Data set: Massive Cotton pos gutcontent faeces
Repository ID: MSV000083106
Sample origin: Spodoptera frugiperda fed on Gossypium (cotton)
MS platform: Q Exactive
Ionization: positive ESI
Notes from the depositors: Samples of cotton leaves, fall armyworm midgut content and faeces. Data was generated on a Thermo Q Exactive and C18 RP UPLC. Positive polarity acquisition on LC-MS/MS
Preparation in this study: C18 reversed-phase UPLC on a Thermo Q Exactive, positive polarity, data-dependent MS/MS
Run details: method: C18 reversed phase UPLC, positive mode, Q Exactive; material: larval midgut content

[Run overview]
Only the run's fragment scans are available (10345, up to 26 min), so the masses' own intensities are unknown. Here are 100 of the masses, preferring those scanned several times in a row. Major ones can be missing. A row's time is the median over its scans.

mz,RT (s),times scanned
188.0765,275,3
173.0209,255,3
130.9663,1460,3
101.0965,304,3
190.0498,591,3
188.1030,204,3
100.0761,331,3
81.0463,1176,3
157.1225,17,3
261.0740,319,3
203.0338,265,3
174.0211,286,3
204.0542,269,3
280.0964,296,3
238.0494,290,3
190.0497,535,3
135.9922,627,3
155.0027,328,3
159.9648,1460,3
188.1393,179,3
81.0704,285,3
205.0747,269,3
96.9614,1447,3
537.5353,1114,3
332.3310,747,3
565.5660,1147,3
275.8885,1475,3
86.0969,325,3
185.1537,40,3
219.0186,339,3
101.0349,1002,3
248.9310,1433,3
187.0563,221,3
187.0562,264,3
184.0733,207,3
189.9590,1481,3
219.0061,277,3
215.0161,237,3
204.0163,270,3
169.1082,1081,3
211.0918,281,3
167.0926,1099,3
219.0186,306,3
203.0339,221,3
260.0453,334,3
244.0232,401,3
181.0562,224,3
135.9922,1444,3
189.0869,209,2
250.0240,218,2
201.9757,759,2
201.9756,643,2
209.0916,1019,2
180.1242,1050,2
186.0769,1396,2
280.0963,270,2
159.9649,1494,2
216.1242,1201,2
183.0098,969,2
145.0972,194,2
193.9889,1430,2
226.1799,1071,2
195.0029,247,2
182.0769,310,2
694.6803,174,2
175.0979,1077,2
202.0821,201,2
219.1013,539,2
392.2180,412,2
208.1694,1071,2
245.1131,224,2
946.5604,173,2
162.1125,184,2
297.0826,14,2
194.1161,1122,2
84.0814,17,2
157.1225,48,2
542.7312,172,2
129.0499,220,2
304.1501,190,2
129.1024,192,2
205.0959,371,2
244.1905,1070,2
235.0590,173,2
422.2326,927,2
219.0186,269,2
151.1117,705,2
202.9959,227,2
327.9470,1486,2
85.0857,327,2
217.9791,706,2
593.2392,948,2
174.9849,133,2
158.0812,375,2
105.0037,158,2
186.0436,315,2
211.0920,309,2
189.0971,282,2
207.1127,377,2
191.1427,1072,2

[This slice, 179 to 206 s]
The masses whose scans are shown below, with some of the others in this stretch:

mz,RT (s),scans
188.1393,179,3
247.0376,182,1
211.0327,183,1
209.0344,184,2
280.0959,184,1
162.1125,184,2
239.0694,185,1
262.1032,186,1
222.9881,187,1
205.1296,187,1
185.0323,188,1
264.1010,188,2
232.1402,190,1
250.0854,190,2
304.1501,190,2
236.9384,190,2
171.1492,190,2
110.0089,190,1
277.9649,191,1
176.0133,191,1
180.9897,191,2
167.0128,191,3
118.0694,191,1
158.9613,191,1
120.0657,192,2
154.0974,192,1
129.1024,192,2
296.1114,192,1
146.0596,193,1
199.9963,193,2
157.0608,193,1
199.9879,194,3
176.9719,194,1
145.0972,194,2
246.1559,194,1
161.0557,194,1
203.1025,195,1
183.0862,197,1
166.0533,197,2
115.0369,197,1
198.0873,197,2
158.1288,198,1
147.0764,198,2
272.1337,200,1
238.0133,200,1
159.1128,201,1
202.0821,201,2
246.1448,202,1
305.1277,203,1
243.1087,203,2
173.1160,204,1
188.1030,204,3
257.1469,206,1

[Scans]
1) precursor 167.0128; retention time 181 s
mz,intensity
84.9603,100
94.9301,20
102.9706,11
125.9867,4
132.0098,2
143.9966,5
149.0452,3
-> Reads as inorganic or metal-containing ion. Estimated probability 0.80.

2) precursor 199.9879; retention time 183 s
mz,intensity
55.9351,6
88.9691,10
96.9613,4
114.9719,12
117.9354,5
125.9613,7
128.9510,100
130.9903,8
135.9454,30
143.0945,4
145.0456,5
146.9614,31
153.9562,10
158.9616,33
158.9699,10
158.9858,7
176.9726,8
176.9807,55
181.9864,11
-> Reads as inorganic or metal-containing ion. Estimated probability 0.80.

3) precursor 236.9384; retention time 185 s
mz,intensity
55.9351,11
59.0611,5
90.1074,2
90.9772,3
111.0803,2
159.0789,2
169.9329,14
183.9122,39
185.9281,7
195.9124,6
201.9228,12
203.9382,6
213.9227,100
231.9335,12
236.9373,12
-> Reads as inorganic or metal-containing ion. Estimated probability 0.80.

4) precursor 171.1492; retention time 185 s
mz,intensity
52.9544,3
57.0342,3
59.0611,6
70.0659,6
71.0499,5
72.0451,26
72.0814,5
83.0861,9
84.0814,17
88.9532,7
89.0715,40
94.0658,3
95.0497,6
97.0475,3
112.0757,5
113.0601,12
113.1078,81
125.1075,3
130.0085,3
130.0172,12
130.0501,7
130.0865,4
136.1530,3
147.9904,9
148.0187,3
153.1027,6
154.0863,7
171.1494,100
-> Ion C9H19N2O+, likely [M+H]+ of C9H18N2O; structure open. Estimated probability 0.82.
Assigned peaks: m/z 59.0611 C2H7N2+; m/z 70.0659 C4H8N+; m/z 71.0499 C4H7O+; m/z 72.0451 C3H6NO+ (loss of C6H13N); m/z 72.0814 C4H10N+ (loss of C5H9NO); m/z 83.0861 C6H11+ (loss of C3H8N2O); m/z 84.0814 C5H10N+ (loss of C4H9NO); m/z 89.0715 C3H9N2O+ (loss of C6H10); m/z 112.0757 C6H10NO+ (loss of C3H9N); m/z 113.1078 C6H13N2+ (loss of C3H6O); m/z 171.1494 C9H19N2O+ (precursor)

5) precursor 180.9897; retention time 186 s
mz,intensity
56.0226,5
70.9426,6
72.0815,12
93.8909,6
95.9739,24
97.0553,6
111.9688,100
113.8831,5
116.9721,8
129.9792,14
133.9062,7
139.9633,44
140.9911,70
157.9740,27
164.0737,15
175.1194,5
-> Reads as inorganic or metal-containing ion. Estimated probability 0.80.

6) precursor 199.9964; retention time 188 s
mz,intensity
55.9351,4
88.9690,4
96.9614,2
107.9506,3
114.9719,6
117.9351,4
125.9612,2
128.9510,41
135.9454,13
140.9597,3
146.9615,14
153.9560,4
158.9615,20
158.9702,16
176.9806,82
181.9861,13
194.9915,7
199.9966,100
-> Reads as inorganic or metal-containing ion. Estimated probability 0.80.

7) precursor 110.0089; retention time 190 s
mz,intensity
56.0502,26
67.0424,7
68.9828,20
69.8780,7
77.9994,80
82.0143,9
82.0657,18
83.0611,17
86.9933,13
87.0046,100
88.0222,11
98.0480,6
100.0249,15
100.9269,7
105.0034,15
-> Probably not a sample metabolite as such: magnesium adduct ion, MgC3H4NO2+. Estimated probability 0.76.

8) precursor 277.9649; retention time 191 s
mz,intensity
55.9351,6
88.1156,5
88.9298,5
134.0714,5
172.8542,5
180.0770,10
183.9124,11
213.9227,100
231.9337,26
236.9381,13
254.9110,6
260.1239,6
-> Reads as inorganic or metal-containing ion. Estimated probability 0.80.

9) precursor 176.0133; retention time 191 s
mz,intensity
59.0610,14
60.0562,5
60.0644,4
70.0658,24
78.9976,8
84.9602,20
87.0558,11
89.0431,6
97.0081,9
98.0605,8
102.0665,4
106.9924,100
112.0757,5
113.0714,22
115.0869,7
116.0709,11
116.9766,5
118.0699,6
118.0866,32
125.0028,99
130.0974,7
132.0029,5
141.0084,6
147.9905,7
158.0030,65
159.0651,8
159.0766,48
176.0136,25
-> Neutral losses: H2O to 158.0030. No confident formula. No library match.

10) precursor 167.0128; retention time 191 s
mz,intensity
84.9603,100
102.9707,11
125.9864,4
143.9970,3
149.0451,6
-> Reads as inorganic or metal-containing ion. Estimated probability 0.80.

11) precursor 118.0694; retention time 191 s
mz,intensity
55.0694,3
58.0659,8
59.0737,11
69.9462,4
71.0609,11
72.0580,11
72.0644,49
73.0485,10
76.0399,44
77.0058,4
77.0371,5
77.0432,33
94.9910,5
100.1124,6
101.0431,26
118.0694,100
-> Ion formula C4H9N2O2+; adduct and structure open. The selected precursor is its M+1 isotope peak.

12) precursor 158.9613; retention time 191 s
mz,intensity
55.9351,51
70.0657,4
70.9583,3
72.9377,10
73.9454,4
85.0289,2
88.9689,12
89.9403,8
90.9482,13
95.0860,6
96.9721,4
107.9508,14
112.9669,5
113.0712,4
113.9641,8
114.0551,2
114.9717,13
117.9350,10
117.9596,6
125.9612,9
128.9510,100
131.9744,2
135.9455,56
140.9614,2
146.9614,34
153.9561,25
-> Reads as salt cluster ion. Estimated probability 0.80.

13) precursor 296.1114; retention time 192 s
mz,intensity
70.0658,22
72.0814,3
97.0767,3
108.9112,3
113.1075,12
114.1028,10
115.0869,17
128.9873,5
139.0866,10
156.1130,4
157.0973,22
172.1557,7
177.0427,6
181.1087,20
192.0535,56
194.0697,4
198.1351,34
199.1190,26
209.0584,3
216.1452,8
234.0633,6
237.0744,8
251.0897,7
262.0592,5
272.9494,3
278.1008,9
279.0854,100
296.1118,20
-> Tentative composition C8H19N5O5P+. Estimated probability 0.54.
Chance of each structure for C8H18N5O5P [M+H]+: CC(=O)NC(CCCNC(=N)NP(=O)(O)O)C(N)=O (in silico): 0.13; not listed: 0.87
Assigned peaks: m/z 70.0658 C4H8N+; m/z 113.1075 C6H13N2+; m/z 114.1028 C5H12N3+; m/z 115.0869 C5H11N2O+; m/z 139.0866 C7H11N2O+; m/z 156.1130 C7H14N3O+; m/z 157.0973 C7H13N2O2+; m/z 172.1557 C7H18N5+; m/z 177.0427 C5H10N2O3P+; m/z 192.0535 C5H11N3O3P+; m/z 198.1351 C8H16N5O+ (loss of H3PO4); m/z 199.1190 C8H15N4O2+ (loss of H4NO3P); m/z 279.0854 C8H16N4O5P+ (loss of NH3); m/z 296.1118 C8H19N5O5P+ (precursor)

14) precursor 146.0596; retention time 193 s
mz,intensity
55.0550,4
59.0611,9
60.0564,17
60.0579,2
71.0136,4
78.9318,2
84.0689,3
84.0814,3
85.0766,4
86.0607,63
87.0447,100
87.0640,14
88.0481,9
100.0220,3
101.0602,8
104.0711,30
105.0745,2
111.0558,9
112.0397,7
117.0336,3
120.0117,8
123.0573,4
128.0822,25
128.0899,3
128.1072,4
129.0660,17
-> By mass alone: 101.0602 C5H9O2+, 87.0447 C4H7O2+. No confident formula. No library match.

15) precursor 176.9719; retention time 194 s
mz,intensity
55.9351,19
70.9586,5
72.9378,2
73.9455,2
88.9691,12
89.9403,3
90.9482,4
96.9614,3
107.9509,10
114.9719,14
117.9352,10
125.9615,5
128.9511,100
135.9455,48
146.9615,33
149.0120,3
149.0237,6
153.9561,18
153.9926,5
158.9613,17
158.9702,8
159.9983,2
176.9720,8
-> Reads as inorganic or metal-containing ion. Estimated probability 0.80.

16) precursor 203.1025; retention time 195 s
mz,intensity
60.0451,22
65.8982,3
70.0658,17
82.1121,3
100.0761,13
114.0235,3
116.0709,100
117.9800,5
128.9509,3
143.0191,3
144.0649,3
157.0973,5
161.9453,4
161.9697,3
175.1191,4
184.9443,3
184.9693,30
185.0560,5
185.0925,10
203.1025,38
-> Tentatively Ser-Pro, NC(CO)C(=O)N1CCCC1C(=O)O or a related isomer (C8H14N2O4, [M+H]+). Estimated probability 0.66. Class: Carboxylic acids and derivatives. A better scan would help confirm this.
Assigned peaks: m/z 60.0451 C2H6NO+; m/z 70.0658 C4H8N+; m/z 100.0761 C5H10NO+; m/z 116.0709 C5H10NO2+ (loss of C3H5NO2); m/z 157.0973 C7H13N2O2+ (loss of CH2O2); m/z 185.0925 C8H13N2O3+ (loss of H2O); m/z 203.1025 C8H15N2O4+ (precursor)

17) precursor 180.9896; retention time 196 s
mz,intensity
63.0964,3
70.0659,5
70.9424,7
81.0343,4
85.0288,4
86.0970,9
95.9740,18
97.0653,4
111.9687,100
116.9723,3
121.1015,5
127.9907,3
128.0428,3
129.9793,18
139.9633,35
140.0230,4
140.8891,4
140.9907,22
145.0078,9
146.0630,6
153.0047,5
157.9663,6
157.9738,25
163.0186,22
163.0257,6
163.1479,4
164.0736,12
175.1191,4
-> Reads as inorganic or metal-containing ion. A better scan would help confirm this. Estimated probability 0.78.

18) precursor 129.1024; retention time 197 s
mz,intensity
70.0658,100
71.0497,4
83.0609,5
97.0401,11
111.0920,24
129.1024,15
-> Ion C6H13N2O+, likely [M+H]+ of C6H12N2O; structure open. Estimated probability 0.76.
Assigned peaks: m/z 70.0658 C4H8N+ (loss of C2H5NO); m/z 71.0497 C4H7O+ (loss of C2H6N2); m/z 83.0609 C4H7N2+ (loss of C2H6O); m/z 111.0920 C6H11N2+ (loss of H2O); m/z 129.1024 C6H13N2O+ (precursor)

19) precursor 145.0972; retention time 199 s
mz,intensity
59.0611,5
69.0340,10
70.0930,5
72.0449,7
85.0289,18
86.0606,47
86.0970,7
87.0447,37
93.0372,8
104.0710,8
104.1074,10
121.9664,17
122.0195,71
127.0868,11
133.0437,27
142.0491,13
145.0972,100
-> Ion C6H13N2O2+, likely [M+H]+ of C6H12N2O2; structure open.

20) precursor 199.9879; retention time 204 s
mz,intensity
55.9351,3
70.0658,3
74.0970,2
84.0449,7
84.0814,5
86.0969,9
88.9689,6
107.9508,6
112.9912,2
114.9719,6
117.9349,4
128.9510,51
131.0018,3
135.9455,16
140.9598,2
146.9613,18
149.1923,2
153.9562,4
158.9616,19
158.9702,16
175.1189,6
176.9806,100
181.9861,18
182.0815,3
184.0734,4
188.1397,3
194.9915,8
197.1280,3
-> Reads as inorganic or metal-containing ion. Estimated probability 0.80.

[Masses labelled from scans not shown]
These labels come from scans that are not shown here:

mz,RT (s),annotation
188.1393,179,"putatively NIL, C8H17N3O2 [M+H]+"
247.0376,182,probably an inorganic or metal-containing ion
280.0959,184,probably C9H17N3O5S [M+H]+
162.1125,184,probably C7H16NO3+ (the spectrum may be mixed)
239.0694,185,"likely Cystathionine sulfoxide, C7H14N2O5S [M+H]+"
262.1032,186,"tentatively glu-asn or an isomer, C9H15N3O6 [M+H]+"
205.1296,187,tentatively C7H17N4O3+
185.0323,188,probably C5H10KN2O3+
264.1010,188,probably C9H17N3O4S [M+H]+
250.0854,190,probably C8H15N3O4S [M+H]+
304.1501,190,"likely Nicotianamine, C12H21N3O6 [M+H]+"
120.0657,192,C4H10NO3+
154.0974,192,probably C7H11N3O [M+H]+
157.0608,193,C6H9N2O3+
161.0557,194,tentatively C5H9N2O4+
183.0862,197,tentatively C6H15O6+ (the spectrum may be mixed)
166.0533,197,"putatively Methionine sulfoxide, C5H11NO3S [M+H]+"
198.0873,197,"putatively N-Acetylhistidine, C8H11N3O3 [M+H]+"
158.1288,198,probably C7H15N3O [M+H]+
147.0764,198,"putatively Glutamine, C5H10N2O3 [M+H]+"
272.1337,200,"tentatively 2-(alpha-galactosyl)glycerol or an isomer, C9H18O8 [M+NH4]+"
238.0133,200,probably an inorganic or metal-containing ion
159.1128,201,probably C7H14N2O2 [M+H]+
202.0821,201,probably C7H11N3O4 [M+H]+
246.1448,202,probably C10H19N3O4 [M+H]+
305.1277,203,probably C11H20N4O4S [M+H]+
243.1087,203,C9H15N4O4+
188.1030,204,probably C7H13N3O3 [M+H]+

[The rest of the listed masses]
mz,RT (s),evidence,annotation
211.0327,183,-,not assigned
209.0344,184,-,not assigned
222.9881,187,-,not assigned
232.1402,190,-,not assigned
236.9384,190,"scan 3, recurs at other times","probably an inorganic or metal-containing ion (perhaps background, or a peak's tail)"
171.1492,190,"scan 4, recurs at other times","probably C9H18N2O [M+H]+ (perhaps background, or a peak's tail)"
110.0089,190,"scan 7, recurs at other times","probably a magnesium adduct ion (perhaps background, or a peak's tail)"
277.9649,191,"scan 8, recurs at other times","probably an inorganic or metal-containing ion (perhaps background, or a peak's tail)"
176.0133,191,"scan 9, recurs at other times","not assigned (perhaps background, or a peak's tail)"
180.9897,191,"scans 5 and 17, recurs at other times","probably an inorganic or metal-containing ion (perhaps background, or a peak's tail)"
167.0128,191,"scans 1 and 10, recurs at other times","probably an inorganic or metal-containing ion (perhaps background, or a peak's tail)"
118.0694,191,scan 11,perhaps an isotope peak of C4H9N2O2+
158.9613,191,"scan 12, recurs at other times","probably a salt cluster ion (perhaps background, or a peak's tail)"
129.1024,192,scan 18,probably C6H12N2O [M+H]+
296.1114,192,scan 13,tentatively C8H19N5O5P+
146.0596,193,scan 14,not assigned
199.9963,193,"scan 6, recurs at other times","probably an inorganic or metal-containing ion (perhaps background, or a peak's tail)"
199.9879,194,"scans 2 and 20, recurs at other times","probably an inorganic or metal-containing ion (perhaps background, or a peak's tail)"
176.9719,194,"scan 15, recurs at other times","probably an inorganic or metal-containing ion (perhaps background, or a peak's tail)"
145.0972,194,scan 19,probably C6H12N2O2 [M+H]+
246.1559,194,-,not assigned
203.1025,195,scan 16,"tentatively Ser-Pro or an isomer, C8H14N2O4 [M+H]+"
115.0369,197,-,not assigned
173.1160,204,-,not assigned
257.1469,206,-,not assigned